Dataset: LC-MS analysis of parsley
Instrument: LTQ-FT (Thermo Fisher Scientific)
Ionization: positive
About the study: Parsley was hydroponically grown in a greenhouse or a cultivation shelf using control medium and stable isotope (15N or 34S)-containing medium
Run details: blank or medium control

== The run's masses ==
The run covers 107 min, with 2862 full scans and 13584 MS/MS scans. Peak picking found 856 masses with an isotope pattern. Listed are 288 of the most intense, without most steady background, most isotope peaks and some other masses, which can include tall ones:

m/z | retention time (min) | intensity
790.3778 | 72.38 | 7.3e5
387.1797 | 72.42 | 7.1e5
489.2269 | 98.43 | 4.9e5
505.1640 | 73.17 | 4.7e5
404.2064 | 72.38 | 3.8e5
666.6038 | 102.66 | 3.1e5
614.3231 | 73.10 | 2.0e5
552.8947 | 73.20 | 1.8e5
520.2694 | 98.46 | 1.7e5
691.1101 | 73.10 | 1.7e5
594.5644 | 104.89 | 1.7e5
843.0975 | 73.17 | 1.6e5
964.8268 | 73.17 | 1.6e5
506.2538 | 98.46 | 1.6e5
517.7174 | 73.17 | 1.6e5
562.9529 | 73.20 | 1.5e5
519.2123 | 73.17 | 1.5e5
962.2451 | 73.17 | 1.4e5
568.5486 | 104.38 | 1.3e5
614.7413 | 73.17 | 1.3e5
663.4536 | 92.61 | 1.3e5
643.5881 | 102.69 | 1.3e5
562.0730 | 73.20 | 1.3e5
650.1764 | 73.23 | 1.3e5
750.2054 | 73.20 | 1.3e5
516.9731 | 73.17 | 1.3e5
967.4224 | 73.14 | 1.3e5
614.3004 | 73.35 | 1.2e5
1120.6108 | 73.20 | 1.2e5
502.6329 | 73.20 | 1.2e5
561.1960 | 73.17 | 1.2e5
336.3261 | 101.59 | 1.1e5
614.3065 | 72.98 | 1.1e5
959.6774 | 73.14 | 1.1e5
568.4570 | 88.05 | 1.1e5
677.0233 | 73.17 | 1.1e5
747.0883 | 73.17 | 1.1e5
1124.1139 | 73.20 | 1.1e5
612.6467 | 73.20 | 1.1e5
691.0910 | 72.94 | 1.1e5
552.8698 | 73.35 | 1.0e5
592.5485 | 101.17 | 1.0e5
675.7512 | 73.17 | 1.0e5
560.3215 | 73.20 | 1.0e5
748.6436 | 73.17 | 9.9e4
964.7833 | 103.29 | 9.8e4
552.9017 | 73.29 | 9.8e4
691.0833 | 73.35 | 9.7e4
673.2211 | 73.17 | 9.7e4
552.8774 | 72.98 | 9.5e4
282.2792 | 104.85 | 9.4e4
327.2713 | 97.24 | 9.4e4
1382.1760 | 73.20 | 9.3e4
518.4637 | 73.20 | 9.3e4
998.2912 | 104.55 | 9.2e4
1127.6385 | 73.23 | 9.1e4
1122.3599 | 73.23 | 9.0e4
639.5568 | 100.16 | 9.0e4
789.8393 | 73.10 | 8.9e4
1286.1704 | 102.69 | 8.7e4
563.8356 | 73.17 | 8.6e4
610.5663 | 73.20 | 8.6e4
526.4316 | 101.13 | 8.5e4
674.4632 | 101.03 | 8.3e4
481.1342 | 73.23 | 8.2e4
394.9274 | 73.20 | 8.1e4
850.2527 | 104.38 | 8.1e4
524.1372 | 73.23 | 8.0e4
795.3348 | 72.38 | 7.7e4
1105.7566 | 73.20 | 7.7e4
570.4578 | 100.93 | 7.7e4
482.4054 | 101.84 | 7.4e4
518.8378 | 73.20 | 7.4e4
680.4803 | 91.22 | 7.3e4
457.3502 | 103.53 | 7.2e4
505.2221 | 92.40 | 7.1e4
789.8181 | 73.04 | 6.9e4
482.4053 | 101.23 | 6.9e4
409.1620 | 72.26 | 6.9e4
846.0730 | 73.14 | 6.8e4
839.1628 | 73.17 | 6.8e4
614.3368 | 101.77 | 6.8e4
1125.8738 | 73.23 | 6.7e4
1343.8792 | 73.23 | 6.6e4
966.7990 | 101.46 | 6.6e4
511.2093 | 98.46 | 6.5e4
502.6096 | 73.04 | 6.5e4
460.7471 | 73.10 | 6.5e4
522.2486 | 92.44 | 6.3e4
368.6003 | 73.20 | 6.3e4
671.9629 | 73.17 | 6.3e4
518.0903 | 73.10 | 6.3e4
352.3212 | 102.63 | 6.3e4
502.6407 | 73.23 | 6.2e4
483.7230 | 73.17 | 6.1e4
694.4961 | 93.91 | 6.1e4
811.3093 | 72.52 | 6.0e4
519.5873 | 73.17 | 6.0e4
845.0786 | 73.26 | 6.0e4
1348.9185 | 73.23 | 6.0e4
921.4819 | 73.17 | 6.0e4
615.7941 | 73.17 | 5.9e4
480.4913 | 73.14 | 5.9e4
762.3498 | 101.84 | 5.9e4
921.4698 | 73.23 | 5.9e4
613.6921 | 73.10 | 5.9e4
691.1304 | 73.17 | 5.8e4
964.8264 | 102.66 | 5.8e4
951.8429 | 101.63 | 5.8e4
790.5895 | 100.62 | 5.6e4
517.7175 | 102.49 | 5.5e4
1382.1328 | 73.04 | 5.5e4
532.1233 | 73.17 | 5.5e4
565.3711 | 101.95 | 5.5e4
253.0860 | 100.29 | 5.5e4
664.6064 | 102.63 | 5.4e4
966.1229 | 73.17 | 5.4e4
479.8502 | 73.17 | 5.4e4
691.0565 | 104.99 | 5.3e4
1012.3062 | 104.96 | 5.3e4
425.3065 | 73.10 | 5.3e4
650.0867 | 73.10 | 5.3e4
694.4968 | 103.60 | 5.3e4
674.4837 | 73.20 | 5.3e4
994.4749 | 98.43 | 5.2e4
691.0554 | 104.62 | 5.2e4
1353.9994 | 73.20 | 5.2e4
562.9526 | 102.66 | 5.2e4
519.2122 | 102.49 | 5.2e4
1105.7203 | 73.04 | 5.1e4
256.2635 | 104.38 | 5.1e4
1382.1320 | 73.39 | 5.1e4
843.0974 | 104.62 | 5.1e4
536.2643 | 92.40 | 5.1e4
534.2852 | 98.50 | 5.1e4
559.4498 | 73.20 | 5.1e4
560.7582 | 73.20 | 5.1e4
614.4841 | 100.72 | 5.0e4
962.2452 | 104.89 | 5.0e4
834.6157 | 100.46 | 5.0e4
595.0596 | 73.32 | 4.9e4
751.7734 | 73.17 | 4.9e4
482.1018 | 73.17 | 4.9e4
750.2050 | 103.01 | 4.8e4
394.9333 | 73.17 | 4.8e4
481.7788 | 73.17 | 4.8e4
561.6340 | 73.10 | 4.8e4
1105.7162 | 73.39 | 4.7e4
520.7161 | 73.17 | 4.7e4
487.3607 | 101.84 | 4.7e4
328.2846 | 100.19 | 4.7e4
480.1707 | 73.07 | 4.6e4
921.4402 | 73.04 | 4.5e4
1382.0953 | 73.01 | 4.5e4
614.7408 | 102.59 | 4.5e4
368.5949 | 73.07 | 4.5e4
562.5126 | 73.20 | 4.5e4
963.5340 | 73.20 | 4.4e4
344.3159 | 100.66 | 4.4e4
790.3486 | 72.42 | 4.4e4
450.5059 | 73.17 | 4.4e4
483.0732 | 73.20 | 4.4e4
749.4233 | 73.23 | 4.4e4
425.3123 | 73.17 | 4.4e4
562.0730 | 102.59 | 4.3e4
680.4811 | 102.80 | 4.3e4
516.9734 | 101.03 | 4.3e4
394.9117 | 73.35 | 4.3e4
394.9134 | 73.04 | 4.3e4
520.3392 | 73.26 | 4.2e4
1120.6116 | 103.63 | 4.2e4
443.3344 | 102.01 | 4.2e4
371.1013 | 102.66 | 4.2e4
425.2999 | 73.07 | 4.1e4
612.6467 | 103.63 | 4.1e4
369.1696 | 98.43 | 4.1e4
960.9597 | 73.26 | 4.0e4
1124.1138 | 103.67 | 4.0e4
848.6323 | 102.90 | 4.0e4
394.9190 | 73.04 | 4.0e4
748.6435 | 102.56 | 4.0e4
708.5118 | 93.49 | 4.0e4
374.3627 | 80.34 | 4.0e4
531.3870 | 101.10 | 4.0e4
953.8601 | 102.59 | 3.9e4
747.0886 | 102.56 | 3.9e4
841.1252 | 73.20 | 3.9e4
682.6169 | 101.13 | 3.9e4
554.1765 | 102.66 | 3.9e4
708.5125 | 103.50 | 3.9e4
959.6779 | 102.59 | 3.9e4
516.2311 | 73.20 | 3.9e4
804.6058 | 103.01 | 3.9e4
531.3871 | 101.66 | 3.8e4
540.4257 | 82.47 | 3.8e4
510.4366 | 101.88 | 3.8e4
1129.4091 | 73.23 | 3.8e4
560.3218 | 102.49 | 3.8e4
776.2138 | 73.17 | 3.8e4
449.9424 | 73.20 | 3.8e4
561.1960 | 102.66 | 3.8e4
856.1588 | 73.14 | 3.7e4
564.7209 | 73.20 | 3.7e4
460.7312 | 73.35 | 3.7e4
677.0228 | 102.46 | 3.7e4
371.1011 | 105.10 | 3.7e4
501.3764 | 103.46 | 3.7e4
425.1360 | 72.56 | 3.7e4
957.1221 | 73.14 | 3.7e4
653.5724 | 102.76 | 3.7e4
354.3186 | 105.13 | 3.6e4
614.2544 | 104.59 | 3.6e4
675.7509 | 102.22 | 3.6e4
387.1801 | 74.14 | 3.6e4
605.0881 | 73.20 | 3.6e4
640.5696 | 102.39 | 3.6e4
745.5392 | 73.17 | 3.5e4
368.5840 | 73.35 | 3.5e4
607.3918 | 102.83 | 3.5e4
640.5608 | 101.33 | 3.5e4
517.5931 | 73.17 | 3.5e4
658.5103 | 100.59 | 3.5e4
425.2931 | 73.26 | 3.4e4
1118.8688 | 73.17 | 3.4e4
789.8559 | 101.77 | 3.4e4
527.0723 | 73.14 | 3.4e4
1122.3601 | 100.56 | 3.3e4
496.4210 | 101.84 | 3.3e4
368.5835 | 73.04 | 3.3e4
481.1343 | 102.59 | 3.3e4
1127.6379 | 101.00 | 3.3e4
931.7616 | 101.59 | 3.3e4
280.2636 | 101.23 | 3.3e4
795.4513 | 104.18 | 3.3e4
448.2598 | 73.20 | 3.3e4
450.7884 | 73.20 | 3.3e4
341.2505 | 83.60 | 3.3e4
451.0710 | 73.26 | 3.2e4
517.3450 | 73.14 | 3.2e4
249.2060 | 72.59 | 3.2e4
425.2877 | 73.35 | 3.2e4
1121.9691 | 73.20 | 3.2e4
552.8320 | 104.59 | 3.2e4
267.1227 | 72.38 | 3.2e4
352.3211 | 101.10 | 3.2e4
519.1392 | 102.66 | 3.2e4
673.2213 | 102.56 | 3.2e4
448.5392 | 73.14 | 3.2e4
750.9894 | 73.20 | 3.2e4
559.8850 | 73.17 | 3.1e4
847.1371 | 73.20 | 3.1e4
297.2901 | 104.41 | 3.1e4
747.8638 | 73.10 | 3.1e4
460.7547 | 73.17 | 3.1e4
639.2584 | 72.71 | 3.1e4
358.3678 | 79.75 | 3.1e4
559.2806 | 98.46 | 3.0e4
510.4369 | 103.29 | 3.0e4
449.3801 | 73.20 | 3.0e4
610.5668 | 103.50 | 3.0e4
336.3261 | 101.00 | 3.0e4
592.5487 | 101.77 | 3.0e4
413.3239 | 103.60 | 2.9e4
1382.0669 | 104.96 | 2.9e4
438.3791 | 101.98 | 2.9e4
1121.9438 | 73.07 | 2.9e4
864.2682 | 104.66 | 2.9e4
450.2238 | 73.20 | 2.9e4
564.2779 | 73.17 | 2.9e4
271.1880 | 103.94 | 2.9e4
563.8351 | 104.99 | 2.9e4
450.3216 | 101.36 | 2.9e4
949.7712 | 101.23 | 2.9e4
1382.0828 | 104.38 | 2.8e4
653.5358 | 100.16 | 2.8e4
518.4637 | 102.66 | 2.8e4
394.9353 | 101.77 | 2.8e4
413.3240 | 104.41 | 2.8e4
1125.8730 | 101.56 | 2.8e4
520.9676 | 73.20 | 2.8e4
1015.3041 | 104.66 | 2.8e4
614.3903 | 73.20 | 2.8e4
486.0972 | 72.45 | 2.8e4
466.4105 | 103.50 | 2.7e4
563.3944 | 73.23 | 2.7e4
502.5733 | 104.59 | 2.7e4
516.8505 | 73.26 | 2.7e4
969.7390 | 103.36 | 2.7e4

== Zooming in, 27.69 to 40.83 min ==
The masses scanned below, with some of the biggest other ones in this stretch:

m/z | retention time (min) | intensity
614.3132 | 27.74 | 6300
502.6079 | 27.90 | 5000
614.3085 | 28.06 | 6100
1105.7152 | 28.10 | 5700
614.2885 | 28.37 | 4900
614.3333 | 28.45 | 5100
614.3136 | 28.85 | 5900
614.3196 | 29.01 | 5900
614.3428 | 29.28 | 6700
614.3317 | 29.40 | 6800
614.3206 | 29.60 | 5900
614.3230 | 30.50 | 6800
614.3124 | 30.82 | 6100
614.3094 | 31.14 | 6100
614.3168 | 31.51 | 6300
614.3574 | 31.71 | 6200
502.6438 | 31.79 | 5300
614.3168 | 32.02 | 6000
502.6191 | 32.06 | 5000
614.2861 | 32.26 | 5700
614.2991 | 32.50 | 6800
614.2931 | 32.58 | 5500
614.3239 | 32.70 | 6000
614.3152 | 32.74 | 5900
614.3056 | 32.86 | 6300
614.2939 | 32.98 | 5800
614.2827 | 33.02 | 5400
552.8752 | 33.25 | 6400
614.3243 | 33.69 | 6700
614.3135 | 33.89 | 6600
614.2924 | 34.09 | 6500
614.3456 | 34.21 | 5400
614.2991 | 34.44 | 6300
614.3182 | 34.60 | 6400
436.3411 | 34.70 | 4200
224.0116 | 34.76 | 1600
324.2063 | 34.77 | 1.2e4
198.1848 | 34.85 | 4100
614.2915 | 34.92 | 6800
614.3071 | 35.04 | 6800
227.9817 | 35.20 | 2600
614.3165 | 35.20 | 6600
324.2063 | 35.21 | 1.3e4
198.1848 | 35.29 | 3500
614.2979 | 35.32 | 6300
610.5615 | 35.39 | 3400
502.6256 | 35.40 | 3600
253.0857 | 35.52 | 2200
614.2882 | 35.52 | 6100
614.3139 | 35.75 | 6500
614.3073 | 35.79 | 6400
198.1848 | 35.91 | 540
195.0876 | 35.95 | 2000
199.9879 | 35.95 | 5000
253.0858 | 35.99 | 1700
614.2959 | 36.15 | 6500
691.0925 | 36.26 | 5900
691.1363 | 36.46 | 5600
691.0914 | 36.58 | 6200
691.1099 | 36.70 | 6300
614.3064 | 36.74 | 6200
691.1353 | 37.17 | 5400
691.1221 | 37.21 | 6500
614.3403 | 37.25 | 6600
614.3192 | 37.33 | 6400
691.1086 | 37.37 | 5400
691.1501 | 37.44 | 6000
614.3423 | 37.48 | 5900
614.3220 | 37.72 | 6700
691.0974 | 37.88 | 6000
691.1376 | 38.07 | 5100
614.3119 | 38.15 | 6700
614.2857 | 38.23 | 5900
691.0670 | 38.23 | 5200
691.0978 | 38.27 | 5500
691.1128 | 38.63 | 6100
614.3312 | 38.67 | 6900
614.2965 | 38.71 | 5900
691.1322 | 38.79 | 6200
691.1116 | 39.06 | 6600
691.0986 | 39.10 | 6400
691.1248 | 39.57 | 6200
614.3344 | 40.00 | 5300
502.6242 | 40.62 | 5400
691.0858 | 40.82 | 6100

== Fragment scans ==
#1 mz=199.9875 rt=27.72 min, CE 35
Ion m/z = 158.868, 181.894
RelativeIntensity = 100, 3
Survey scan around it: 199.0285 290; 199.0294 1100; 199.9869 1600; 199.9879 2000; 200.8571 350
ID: Likely inorganic or metal-containing ion.

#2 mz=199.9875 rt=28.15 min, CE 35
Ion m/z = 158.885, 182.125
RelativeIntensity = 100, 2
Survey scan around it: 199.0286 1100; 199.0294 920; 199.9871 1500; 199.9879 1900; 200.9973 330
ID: Likely inorganic or metal-containing ion.

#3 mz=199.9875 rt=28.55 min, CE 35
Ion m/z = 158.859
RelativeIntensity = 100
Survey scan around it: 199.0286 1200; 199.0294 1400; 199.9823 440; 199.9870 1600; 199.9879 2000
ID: Likely inorganic or metal-containing ion. The spectrum may be mixed.

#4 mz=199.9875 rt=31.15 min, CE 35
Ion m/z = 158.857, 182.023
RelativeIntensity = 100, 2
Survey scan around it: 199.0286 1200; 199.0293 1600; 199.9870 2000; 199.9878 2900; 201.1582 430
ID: Likely inorganic or metal-containing ion.

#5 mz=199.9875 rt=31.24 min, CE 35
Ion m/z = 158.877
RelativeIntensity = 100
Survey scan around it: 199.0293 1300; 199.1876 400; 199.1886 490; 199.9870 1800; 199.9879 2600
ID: Likely inorganic or metal-containing ion. The spectrum may be mixed.

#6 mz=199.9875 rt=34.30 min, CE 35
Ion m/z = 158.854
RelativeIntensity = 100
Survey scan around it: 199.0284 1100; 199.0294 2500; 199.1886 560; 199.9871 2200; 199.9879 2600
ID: Likely inorganic or metal-containing ion. The spectrum may be mixed.

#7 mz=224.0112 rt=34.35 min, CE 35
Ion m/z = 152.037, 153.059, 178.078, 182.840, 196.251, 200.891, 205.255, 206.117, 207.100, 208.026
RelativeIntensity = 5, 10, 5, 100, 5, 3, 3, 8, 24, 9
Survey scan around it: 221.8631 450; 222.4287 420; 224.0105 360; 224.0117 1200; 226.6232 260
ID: Likely inorganic or metal-containing ion.

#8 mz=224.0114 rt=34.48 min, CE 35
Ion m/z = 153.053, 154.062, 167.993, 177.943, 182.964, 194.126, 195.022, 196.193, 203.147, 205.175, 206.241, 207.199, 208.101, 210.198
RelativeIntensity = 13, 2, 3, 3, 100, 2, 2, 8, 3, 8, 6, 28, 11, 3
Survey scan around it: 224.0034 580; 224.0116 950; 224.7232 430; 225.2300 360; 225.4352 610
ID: Likely inorganic or metal-containing ion. A better scan would help confirm this. The spectrum may be mixed.

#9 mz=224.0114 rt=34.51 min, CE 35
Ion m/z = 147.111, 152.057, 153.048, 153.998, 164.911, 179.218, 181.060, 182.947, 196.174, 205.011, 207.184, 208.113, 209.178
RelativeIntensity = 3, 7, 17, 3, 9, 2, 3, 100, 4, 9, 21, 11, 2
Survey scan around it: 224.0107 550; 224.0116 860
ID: Likely inorganic or metal-containing ion. A better scan would help confirm this.

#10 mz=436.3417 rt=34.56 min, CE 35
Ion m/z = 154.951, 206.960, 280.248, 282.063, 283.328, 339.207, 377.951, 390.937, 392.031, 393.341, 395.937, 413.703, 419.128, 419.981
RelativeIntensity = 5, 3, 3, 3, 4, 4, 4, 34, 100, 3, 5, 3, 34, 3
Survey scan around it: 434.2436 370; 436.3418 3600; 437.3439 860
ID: Tentative composition C26H46NO4+. Some main peaks are unassigned, so the spectrum may be mixed.

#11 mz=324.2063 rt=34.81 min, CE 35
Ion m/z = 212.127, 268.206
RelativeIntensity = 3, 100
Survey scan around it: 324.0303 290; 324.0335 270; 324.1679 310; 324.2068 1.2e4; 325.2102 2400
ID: Tentative composition C20H26N3O+. A better scan would help confirm this.
Peak formulas, by exact mass:
- 268.206: C19H26N+ (CN2O lost)

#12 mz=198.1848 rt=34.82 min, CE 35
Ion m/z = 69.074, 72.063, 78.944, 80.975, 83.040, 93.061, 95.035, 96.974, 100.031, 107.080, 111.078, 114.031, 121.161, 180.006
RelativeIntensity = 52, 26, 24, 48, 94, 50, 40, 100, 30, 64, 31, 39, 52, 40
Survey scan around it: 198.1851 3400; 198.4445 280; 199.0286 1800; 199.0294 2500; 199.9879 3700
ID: Tentative composition C12H24NO+. Some main peaks are unassigned, so the spectrum may be mixed.

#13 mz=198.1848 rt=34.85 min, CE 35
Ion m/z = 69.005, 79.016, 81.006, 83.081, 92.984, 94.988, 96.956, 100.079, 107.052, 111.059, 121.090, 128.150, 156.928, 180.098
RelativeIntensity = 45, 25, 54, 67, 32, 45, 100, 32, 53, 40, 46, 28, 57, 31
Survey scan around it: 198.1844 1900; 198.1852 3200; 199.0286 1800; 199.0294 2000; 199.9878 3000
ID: Tentative composition C12H24NO+. Some main peaks are unassigned, so the spectrum may be mixed.

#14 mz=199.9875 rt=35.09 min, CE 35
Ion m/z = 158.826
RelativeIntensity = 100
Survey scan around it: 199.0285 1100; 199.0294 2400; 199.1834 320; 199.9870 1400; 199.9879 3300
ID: Likely inorganic or metal-containing ion. A better scan would help confirm this.

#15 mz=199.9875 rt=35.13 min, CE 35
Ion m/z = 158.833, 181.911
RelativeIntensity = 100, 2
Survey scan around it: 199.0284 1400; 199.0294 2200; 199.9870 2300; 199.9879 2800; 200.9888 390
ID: Likely inorganic or metal-containing ion. A better scan would help confirm this.

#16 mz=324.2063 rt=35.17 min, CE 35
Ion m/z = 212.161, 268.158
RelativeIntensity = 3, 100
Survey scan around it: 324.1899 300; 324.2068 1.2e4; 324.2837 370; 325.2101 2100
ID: Tentative composition C20H26N3O+. A better scan would help confirm this.
Peak formulas, by exact mass:
- 268.158: C17H20N2O+•

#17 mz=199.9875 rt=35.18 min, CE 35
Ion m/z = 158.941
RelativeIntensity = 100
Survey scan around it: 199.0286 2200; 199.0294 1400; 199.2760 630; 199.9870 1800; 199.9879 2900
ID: Likely inorganic or metal-containing ion. The spectrum may be mixed.

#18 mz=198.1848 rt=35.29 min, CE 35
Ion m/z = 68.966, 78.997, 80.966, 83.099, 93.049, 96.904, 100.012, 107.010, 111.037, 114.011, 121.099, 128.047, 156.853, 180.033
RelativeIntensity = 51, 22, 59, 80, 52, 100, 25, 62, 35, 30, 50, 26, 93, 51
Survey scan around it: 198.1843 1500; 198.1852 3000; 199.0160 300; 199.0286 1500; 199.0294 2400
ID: Tentative composition C12H24NO+. Some main peaks are unassigned, so the spectrum may be mixed.

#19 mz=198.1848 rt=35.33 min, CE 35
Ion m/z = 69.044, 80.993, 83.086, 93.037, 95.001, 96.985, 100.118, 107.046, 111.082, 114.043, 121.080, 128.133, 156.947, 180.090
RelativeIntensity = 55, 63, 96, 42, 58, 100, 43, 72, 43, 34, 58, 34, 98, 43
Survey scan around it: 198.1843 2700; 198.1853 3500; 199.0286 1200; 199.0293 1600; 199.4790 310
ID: Tentative composition C12H24NO+. Some main peaks are unassigned, so the spectrum may be mixed.

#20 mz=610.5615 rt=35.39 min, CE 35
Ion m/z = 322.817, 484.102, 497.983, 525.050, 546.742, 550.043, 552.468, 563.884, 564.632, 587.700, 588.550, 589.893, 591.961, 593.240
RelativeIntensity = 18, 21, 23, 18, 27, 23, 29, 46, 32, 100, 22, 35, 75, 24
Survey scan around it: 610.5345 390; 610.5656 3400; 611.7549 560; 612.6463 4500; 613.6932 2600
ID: Likely inorganic or metal-containing ion.

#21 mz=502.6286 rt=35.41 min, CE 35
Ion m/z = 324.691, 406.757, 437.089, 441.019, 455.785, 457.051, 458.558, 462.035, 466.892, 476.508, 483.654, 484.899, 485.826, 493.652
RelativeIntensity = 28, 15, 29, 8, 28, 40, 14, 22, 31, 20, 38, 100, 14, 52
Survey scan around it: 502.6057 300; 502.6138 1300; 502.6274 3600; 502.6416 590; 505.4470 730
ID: Likely inorganic or metal-containing ion.

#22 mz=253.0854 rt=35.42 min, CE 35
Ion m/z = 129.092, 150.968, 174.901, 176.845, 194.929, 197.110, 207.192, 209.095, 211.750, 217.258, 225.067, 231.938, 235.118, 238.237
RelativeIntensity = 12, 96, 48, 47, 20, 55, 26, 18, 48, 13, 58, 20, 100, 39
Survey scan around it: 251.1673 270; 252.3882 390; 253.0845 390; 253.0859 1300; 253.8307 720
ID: Unassigned. The spectrum may be mixed.

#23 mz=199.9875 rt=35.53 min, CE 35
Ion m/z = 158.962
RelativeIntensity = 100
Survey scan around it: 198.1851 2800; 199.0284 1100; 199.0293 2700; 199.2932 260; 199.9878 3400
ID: Likely inorganic or metal-containing ion.

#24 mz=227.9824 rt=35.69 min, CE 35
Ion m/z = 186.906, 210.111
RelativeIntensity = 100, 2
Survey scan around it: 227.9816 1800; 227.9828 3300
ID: Likely inorganic or metal-containing ion.

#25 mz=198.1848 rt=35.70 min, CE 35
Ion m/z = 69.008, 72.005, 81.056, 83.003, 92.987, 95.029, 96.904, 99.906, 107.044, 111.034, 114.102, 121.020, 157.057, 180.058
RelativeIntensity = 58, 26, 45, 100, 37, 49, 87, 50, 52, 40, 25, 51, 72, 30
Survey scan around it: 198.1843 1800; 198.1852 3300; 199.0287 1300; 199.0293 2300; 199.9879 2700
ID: Tentative composition C12H24NO+. Some main peaks are unassigned, so the spectrum may be mixed.

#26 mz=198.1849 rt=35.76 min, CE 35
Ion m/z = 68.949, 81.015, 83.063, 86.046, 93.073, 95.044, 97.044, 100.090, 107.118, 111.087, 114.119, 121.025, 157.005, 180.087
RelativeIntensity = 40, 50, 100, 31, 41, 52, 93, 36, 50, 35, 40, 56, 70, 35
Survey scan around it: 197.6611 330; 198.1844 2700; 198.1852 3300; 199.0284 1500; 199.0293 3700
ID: Tentative composition C12H24NO+. Some main peaks are unassigned, so the spectrum may be mixed. The spectrum may be mixed.

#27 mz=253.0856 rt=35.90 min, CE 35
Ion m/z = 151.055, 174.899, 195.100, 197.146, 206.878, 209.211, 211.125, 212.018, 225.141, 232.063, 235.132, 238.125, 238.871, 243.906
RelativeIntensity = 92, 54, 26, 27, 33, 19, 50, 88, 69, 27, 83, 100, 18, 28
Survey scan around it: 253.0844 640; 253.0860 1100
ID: Tentative composition C16H13O3+. Some main peaks are unassigned, so the spectrum may be mixed.

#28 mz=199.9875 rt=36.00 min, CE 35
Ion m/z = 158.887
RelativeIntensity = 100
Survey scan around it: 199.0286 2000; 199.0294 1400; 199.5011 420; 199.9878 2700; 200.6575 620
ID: Likely inorganic or metal-containing ion.

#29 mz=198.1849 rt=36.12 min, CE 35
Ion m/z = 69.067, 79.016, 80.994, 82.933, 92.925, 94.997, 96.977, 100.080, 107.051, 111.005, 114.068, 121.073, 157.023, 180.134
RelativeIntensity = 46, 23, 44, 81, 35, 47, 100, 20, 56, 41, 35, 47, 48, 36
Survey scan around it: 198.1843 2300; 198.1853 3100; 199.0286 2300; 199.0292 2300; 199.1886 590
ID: Tentative composition C12H24NO+. Some main peaks are unassigned, so the spectrum may be mixed.

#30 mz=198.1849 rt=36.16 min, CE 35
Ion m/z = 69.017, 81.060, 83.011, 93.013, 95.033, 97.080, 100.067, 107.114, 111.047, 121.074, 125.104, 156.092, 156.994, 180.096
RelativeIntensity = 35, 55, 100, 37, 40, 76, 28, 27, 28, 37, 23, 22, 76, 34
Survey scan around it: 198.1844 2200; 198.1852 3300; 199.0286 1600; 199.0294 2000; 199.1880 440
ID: Tentative composition C12H24NO+. Some main peaks are unassigned, so the spectrum may be mixed.

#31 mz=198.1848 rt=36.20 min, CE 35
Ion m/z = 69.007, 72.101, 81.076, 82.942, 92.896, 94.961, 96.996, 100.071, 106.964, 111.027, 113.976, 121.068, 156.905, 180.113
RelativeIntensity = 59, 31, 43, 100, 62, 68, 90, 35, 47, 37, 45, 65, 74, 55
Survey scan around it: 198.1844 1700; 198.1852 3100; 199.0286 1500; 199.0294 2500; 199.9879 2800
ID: Tentative composition C12H24NO+. Some main peaks are unassigned, so the spectrum may be mixed.

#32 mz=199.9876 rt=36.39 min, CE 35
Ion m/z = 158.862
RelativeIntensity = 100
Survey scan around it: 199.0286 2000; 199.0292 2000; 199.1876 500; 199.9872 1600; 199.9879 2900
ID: Likely inorganic or metal-containing ion. The spectrum may be mixed.

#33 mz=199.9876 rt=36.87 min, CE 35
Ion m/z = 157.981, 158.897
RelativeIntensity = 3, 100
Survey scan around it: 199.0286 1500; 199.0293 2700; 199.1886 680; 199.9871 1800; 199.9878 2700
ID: Likely inorganic or metal-containing ion. The spectrum may be mixed.

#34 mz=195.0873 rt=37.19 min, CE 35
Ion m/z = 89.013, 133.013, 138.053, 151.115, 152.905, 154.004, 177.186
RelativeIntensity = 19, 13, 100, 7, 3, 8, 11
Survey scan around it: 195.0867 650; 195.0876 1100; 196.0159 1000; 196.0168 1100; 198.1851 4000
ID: Tentative composition C8H11N4O2+.
Peak formulas, by exact mass:
- 138.053: C5H6N4O+•

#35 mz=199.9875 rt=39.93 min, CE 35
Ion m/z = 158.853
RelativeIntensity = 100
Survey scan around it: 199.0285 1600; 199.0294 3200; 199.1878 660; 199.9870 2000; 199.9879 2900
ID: Likely inorganic or metal-containing ion. The spectrum may be mixed.

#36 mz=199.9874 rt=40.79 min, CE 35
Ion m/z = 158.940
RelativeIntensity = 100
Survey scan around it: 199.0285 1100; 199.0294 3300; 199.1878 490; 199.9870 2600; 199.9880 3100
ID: Likely inorganic or metal-containing ion. The spectrum may be mixed.

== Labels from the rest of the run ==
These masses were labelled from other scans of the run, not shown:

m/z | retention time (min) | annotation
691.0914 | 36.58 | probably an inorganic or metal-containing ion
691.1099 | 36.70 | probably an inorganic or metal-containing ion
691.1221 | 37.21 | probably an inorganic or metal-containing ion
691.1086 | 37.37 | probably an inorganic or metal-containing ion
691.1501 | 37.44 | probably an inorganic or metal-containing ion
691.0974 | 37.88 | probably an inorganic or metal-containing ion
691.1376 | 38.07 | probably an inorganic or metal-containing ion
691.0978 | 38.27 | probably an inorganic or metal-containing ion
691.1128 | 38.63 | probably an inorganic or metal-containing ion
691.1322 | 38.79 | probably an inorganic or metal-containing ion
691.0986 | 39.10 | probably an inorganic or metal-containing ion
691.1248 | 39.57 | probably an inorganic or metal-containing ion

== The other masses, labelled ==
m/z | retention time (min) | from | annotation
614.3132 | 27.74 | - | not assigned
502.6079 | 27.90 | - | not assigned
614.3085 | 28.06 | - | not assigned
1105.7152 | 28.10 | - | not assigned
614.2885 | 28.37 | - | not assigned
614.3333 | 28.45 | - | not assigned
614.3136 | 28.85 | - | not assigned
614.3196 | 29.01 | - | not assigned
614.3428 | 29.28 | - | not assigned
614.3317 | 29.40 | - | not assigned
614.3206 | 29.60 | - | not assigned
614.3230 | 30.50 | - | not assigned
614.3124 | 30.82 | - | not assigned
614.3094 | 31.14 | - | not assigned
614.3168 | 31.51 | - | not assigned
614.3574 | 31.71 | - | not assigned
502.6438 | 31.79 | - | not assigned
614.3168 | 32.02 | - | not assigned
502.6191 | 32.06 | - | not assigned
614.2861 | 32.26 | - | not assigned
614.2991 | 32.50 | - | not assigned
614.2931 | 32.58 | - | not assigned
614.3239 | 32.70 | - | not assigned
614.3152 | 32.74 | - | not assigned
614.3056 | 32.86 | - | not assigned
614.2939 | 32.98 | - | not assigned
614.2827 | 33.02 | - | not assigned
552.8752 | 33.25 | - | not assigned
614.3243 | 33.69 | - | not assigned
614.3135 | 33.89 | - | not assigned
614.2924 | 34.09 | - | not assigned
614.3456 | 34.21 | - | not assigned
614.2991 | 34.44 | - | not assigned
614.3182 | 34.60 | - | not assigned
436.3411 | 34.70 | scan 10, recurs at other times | tentatively C26H46NO4+ (the spectrum may be mixed) (perhaps background, or a peak's tail)
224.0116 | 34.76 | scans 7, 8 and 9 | probably an inorganic or metal-containing ion
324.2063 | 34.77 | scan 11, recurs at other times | tentatively C20H26N3O+ (perhaps background, or a peak's tail)
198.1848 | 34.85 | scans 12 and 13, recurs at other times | tentatively C12H24NO+ (the spectrum may be mixed) (perhaps background, or a peak's tail)
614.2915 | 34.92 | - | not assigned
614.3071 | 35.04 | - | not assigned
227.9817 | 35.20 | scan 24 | probably an inorganic or metal-containing ion
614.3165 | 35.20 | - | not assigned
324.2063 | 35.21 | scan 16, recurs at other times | tentatively C20H26N3O+ (perhaps background, or a peak's tail)
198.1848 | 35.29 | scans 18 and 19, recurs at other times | tentatively C12H24NO+ (the spectrum may be mixed) (perhaps background, or a peak's tail)
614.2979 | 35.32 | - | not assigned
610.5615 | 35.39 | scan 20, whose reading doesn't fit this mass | not assigned
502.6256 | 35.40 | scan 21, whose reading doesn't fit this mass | not assigned
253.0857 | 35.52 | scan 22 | not assigned
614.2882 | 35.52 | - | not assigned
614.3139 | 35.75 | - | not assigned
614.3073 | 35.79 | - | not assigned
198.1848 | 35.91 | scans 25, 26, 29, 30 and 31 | tentatively C12H24NO+ (the spectrum may be mixed)
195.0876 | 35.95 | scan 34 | tentatively C8H11N4O2+
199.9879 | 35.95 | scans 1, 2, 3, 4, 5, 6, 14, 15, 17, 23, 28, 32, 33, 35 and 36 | probably an inorganic or metal-containing ion
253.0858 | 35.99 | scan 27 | tentatively C16H13O3+ (the spectrum may be mixed)
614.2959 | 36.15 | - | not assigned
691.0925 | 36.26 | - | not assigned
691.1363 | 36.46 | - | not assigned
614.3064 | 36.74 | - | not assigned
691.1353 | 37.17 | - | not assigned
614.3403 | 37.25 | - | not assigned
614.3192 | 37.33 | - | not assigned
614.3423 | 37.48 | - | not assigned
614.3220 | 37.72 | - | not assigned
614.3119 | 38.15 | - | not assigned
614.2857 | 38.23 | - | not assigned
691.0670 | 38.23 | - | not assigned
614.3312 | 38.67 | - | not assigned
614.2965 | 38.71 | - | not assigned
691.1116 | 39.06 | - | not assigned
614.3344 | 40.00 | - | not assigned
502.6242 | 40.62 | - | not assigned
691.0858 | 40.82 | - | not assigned